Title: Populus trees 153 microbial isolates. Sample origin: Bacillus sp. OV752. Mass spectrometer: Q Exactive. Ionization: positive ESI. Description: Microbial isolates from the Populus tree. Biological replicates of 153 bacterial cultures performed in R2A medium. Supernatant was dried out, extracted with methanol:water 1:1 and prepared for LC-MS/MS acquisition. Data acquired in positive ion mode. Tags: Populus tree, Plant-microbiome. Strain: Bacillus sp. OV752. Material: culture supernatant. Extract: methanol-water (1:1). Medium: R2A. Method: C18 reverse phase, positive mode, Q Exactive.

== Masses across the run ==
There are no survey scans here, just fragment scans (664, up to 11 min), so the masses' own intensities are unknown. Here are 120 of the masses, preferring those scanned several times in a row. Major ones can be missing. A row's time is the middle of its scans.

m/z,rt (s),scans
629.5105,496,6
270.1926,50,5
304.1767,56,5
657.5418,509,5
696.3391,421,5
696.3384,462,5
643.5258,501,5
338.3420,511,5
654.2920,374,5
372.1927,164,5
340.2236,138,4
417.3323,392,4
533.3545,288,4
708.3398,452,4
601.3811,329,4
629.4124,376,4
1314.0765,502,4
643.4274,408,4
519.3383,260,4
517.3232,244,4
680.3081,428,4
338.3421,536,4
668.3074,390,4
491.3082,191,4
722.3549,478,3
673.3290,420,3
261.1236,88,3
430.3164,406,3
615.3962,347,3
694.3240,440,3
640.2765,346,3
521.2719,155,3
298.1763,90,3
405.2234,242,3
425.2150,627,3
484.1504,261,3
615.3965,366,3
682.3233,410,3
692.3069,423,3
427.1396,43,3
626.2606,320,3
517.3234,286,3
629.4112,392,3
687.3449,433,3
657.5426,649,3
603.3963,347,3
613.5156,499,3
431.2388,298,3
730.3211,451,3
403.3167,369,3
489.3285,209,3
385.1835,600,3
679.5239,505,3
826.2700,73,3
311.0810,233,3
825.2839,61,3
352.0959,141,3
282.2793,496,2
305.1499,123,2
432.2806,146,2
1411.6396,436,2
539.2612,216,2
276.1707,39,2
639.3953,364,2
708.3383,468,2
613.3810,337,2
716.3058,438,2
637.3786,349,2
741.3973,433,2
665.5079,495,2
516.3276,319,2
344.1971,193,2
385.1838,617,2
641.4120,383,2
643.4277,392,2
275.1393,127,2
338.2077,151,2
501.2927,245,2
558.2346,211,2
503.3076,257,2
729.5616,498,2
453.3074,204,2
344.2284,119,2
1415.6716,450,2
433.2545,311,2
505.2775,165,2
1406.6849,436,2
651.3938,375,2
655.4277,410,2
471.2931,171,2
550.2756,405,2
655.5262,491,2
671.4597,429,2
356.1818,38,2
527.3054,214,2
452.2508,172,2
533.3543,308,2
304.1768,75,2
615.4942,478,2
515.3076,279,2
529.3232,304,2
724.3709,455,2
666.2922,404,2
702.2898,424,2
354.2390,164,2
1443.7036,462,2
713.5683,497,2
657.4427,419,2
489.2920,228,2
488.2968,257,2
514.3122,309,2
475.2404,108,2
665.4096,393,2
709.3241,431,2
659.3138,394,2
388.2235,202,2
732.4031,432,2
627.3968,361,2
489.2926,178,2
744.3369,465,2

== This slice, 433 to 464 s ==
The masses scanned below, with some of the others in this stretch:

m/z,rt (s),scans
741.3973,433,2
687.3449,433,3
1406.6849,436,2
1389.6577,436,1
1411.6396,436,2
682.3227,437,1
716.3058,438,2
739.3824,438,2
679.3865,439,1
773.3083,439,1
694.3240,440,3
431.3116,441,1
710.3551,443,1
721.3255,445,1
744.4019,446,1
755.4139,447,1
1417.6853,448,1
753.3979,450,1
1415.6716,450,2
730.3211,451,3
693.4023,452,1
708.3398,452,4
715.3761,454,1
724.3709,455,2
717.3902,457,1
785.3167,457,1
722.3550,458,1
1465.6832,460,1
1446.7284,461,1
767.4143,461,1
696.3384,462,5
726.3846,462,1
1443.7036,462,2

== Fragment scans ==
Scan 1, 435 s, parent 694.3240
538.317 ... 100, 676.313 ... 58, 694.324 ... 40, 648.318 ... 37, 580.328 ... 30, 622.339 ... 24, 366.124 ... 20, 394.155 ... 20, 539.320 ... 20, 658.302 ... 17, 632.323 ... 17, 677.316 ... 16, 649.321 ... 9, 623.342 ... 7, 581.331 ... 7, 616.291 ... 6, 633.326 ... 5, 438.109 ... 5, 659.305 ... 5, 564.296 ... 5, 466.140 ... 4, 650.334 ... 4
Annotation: Precursor ion composition C37H46F2N5O4S+; no structure assigned.
Peak assignments: 694.324 C37H46F2N5O4S+ precursor; 676.313 C37H44F2N5O3S+ (loss of H2O); 658.302 C37H42F2N5O2S+ (loss of 2 H2O); 650.334 C36H46F2N5O2S+ (loss of CO2); 648.318 C36H44F2N5O2S+ (loss of CH2O2); 632.323 C36H44F2N5OS+ (loss of CH2O3); 466.140 C25H22F2N3O2S+; 438.109 C23H18F2N3O2S+

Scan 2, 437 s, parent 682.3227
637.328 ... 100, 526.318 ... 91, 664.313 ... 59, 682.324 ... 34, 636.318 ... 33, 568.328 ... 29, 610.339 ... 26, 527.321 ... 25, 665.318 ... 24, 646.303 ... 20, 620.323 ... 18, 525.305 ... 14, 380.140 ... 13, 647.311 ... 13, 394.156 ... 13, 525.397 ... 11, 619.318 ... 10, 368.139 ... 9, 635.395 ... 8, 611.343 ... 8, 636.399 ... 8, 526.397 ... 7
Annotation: Losses from the precursor: H2O to 664.313, 2 H2O to 646.303, CH2O2 to 636.318.

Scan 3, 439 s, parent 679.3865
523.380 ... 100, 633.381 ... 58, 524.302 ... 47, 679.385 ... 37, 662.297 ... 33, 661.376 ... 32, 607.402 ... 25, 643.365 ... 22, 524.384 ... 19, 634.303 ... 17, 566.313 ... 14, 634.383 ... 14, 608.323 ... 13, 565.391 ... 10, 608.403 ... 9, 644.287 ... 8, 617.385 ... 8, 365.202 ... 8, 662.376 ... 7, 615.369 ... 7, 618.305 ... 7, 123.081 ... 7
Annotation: Losses from the precursor: H2O to 661.376, 2 H2O to 643.365, CH2O2 to 633.381. Low-mass fragments fit 123.081 C8H11O+.

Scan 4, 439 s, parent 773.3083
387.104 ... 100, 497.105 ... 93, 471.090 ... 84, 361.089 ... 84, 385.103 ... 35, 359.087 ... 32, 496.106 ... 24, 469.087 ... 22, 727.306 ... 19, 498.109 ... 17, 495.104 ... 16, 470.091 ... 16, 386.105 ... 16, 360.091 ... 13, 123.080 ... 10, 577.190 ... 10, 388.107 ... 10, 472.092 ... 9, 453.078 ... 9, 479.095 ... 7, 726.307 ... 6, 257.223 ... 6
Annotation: Low-mass fragments fit 123.080 C8H11O+.

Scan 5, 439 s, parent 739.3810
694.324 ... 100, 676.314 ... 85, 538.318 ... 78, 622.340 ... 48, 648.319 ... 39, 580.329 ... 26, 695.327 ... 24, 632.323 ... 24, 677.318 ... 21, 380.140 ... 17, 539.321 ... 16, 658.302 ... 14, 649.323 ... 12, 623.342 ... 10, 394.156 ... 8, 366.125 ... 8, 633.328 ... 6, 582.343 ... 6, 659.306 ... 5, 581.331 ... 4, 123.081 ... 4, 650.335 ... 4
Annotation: Losses from the precursor: C2H7N to 694.324, C3H9NO2 to 648.319. Tentative formulas, best first: C40H55N2O11+, score 0.18.

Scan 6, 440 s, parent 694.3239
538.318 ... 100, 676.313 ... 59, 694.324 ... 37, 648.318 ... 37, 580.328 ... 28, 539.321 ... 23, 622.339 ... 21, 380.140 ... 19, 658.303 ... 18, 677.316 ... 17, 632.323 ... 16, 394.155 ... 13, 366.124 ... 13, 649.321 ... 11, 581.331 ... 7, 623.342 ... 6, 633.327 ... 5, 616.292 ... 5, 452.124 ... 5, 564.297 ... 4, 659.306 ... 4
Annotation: Precursor ion composition C37H46F2N5O4S+; no structure assigned.
Peak assignments: 694.324 C37H46F2N5O4S+ precursor; 676.313 C37H44F2N5O3S+ (loss of H2O); 658.303 C37H42F2N5O2S+ (loss of 2 H2O); 648.318 C36H44F2N5O2S+ (loss of CH2O2); 632.323 C36H44F2N5OS+ (loss of CH2O3); 452.124 C24H20F2N3O2S+

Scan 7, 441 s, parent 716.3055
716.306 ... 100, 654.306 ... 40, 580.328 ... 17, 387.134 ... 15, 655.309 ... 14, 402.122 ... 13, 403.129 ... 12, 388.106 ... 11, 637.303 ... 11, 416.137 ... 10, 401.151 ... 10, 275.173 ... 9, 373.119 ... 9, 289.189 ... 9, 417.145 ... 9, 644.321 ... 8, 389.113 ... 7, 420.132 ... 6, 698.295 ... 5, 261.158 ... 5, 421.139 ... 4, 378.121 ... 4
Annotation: Level 4: C33H43FN7O10+.
Peak assignments: 716.306 C33H43FN7O10+ precursor; 698.295 C33H41FN7O9+ (loss of H2O); 654.306 C32H41FN7O7+ (loss of CH2O3); 644.321 C31H43FN7O7+ (loss of C2O3); 637.303 C32H40FN7O6+•; 580.328 C32H43FN5O4+; 421.139 C23H21N2O6+; 416.137 C19H19FN5O5+; 402.122 C18H17FN5O5+

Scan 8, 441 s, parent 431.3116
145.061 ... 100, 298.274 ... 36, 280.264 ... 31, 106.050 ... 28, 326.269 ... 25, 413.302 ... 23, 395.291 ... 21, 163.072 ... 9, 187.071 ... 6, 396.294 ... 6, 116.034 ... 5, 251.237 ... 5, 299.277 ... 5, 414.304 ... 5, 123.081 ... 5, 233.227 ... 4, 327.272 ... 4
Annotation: Likely formula C22H42N2O6 ([M+H]+, ion C22H43N2O6+). Estimated probability 0.96. Class: Carboxylic acids and derivatives.
Peak assignments: 413.302 C22H41N2O5+ (loss of H2O); 395.291 C22H39N2O4+ (loss of 2 H2O); 326.269 C19H36NO3+; 298.274 C18H36NO2+; 280.264 C18H34NO+; 251.237 C17H31O+; 233.227 C17H29+; 187.071 C7H11N2O4+; 163.072 C5H11N2O4+; 145.061 C5H9N2O3+; 123.081 C8H11O+; 116.034 C4H6NO3+; 106.050 C3H8NO3+

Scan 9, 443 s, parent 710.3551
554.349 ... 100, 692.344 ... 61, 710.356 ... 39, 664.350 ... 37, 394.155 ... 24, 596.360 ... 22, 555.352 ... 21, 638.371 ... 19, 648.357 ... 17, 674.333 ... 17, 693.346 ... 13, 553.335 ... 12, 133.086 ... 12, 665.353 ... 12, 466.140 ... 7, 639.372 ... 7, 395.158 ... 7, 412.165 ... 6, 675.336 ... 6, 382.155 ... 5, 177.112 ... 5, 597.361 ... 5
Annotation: Level 4: C38H46F3N5O5 | [M+H]+.
Peak assignments: 710.356 C38H47F3N5O5+ precursor; 692.344 C38H45F3N5O4+ (loss of H2O); 674.333 C38H43F3N5O3+ (loss of 2 H2O); 664.350 C37H45F3N5O3+ (loss of CH2O2); 648.357 C36H47FN5O5+ (loss of C2F2); 638.371 C36H47F3N5O2+ (loss of C2O3); 412.165 C25H22N3O3+

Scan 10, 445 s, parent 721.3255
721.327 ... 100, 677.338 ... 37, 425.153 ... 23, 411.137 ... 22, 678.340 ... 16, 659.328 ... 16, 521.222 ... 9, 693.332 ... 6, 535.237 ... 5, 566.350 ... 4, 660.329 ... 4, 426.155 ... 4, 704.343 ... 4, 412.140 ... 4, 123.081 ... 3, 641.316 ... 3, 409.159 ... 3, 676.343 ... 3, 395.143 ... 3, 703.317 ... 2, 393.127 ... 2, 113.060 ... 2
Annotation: Losses from the precursor: CO to 693.332. Low-mass fragments fit 123.081 C8H11O+, 113.060 C6H9O2+.

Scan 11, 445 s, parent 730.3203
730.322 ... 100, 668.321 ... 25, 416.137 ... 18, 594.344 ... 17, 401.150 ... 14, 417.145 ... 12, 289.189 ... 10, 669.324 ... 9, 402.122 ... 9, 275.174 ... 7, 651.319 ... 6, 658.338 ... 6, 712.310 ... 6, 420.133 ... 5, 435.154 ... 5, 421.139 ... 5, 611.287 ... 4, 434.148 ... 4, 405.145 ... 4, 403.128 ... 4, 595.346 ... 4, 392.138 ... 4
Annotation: Best formula C34H44FN7O10 as [M+H]+; not identified further.
Peak assignments: 730.322 C34H45FN7O10+ precursor; 712.310 C34H43FN7O9+ (loss of H2O); 668.321 C33H43FN7O7+ (loss of CH2O3); 658.338 C32H45FN7O7+ (loss of C2O3); 651.319 C33H42FN7O6+•; 594.344 C33H45FN5O4+; 434.148 C19H21FN5O6+; 421.139 C23H21N2O6+; 402.122 C18H17FN5O5+

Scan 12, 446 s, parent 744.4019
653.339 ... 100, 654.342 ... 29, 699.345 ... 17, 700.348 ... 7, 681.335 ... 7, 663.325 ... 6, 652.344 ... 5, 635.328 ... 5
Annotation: Losses from the precursor: C2H7N to 699.345, C3H9NO2 to 653.339.

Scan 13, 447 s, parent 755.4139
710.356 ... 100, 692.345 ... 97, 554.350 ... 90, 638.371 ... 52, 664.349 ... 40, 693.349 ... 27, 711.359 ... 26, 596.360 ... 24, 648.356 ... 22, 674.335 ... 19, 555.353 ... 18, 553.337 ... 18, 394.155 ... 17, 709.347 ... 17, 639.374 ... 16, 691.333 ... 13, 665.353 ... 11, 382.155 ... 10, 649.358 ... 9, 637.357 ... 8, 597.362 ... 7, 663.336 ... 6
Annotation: Losses from the precursor: C2H7N to 710.356, C3H9NO2 to 664.349.

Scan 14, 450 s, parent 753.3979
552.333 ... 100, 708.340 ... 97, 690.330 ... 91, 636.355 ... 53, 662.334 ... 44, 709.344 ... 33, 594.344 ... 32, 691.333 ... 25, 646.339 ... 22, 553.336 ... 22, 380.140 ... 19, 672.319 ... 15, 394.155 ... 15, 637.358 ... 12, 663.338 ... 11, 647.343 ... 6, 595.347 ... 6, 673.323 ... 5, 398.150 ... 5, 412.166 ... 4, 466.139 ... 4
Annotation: Losses from the precursor: C2H7N to 708.340, C3H9NO2 to 662.334.

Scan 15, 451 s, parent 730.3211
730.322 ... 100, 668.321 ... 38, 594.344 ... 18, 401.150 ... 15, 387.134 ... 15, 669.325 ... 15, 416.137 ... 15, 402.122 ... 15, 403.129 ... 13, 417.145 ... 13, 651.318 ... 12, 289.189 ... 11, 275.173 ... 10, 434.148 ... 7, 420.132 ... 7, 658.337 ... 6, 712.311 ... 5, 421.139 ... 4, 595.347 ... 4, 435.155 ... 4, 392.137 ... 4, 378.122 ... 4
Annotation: Best formula C34H44FN7O10 as [M+H]+; not identified further.
Peak assignments: 730.322 C34H45FN7O10+ precursor; 712.311 C34H43FN7O9+ (loss of H2O); 668.321 C33H43FN7O7+ (loss of CH2O3); 658.337 C32H45FN7O7+ (loss of C2O3); 651.318 C33H42FN7O6+•; 594.344 C33H45FN5O4+; 421.139 C23H21N2O6+; 392.137 C17H19FN5O5+; 378.122 C16H17FN5O5+

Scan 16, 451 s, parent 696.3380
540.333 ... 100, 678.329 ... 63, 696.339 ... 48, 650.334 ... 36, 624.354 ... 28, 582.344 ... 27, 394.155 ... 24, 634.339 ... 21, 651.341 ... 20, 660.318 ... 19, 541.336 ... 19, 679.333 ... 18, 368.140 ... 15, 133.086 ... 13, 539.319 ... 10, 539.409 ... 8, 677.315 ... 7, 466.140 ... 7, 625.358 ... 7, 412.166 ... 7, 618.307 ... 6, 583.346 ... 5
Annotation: Level 4: C37H44F3N5O5 | [M+H]+.
Peak assignments: 696.339 C37H45F3N5O5+ precursor; 678.329 C37H43F3N5O4+ (loss of H2O); 660.318 C37H41F3N5O3+ (loss of 2 H2O); 651.341 C36H44F3N5O3+•; 650.334 C36H43F3N5O3+ (loss of CH2O2); 624.354 C35H45F3N5O2+ (loss of C2O3)

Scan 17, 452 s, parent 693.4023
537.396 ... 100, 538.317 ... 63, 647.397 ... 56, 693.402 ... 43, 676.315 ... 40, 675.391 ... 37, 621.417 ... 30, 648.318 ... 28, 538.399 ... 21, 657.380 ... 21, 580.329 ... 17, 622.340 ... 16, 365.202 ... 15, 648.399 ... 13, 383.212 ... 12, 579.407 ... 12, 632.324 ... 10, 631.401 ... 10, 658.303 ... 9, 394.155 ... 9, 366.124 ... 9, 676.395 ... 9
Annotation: Losses from the precursor: H2O to 675.391, 2 H2O to 657.380, CH2O2 to 647.397. Tentative formulas, best first: C42H53N4O5+, score 0.16.

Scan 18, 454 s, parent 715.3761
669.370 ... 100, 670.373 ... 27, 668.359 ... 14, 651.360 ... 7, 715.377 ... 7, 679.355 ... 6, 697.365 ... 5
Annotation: Best formula C32H49F3N8O7 as [M+H]+; not identified further.
Peak assignments: 715.377 C32H50F3N8O7+ precursor; 697.365 C32H48F3N8O6+ (loss of H2O); 679.355 C32H46F3N8O5+ (loss of 2 H2O); 669.370 C31H48F3N8O5+ (loss of CH2O2); 668.359 C31H48F2N7O7+ (loss of CH2FN); 651.360 C31H46F3N8O4+ (loss of CH2O2 + H2O)

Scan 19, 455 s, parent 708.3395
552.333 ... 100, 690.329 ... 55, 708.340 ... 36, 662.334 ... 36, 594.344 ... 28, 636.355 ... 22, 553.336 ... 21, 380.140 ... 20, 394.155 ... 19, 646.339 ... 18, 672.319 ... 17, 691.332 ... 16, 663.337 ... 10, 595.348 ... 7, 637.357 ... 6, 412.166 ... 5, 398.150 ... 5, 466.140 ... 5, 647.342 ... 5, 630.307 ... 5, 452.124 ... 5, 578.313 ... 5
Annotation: Formula only (level 4): ion C38H45F3N5O5+; adduct uncertain.
Peak assignments: 708.340 C38H45F3N5O5+ precursor; 690.329 C38H43F3N5O4+ (loss of H2O); 672.319 C38H41F3N5O3+ (loss of 2 H2O); 662.334 C37H43F3N5O3+ (loss of CH2O2); 636.355 C36H45F3N5O2+ (loss of C2O3)

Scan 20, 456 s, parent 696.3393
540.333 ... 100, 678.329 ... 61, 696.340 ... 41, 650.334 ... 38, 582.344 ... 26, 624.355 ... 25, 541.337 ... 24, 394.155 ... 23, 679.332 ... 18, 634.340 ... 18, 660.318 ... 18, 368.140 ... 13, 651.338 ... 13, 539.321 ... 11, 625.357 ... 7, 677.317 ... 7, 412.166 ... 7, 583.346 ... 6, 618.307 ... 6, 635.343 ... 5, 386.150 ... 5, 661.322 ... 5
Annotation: Level 4: C37H44F3N5O5 | [M+H]+.
Peak assignments: 696.340 C37H45F3N5O5+ precursor; 678.329 C37H43F3N5O4+ (loss of H2O); 660.318 C37H41F3N5O3+ (loss of 2 H2O); 650.334 C36H43F3N5O3+ (loss of CH2O2); 634.340 C35H45FN5O5+ (loss of C2F2); 624.355 C35H45F3N5O2+ (loss of C2O3)

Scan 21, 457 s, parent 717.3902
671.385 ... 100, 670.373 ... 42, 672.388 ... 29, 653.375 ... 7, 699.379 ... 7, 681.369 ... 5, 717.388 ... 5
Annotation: Losses from the precursor: CH2O2 to 671.385. Tentative formulas, best first: C45H56ClF2O3+, score 0.65; C43H52F3N2O4+, score 0.28. If right, neutral C45H55ClF2O3, [M+H]+. Assuming C45H56ClF2O3+: peaks explained: 699.379 C45H54ClF2O2+, 681.369 C45H52ClF2O+, 671.385 C44H54ClF2O+.

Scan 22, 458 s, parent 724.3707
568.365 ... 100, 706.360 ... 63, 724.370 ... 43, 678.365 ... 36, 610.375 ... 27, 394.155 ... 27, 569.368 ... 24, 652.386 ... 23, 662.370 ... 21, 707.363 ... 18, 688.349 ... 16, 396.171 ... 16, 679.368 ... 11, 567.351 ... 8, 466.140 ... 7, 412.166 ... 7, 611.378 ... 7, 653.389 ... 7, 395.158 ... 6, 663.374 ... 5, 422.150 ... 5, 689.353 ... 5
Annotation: Losses from the precursor: H2O to 706.360, 2 H2O to 688.349, CH2O2 to 678.365.

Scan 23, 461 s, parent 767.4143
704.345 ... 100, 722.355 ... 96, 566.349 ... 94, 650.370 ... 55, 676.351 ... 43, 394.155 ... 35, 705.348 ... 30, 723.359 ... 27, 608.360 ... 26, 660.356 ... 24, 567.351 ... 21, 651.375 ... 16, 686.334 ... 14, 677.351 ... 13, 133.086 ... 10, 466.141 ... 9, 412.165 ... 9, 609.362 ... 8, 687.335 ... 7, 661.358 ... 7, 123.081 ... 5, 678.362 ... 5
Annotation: Losses from the precursor: C2H7N to 722.355, C3H9NO2 to 676.351. Low-mass fragments fit 133.086 C6H13O3+, 123.081 C8H11O+.

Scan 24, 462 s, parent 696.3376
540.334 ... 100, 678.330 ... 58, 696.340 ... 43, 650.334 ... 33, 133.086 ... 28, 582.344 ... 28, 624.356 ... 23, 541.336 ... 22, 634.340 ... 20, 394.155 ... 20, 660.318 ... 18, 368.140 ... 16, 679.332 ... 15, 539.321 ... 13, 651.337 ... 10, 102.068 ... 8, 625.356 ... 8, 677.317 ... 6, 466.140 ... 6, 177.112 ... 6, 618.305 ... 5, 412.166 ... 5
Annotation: Level 4: C37H44F3N5O5 | [M+H]+.
Peak assignments: 696.340 C37H45F3N5O5+ precursor; 678.330 C37H43F3N5O4+ (loss of H2O); 660.318 C37H41F3N5O3+ (loss of 2 H2O); 650.334 C36H43F3N5O3+ (loss of CH2O2); 634.340 C35H45FN5O5+ (loss of C2F2)

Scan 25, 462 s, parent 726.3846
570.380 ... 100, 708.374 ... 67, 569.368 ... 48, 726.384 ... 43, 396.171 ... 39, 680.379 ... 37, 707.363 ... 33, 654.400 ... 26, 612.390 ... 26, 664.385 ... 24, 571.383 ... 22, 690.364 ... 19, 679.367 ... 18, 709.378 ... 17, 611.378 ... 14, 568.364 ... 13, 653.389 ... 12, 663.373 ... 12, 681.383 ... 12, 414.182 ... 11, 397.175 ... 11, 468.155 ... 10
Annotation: Level 4: C42H50F2N5O4+.
Peak assignments: 726.384 C42H50F2N5O4+ precursor; 708.374 C42H48F2N5O3+ (loss of H2O); 707.363 C42H47F2N5O3+•; 690.364 C42H46F2N5O2+ (loss of 2 H2O); 680.379 C41H48F2N5O2+ (loss of CH2O2); 679.367 C41H48FN4O4+ (loss of CH2FN); 654.400 C40H50F2N5O+ (loss of C2O3); 653.389 C40H50FN4O3+ (loss of C2FNO); 468.155 C30H22F2O3+•

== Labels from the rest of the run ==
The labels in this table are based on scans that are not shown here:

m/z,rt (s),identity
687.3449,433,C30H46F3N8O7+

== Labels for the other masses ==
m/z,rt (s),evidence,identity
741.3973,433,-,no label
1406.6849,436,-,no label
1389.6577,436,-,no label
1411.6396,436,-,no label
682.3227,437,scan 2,no label
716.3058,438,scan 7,C33H43FN7O10+
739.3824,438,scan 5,no label
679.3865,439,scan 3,no label
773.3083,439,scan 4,no label
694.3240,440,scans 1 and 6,C37H46F2N5O4S+
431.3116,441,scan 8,probably C22H42N2O6 [M+H]+
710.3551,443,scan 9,probably C38H46F3N5O5 [M+H]+
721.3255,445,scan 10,no label
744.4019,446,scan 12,no label
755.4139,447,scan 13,no label
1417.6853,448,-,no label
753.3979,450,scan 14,no label
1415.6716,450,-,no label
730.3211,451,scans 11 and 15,probably C34H44FN7O10 [M+H]+
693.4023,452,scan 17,no label
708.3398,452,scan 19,C38H45F3N5O5+
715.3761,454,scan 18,probably C32H49F3N8O7 [M+H]+
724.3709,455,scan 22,no label
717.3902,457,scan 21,no label
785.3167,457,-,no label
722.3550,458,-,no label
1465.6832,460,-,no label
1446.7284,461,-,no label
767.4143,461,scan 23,no label
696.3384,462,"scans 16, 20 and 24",probably C37H44F3N5O5 [M+H]+
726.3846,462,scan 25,C42H50F2N5O4+
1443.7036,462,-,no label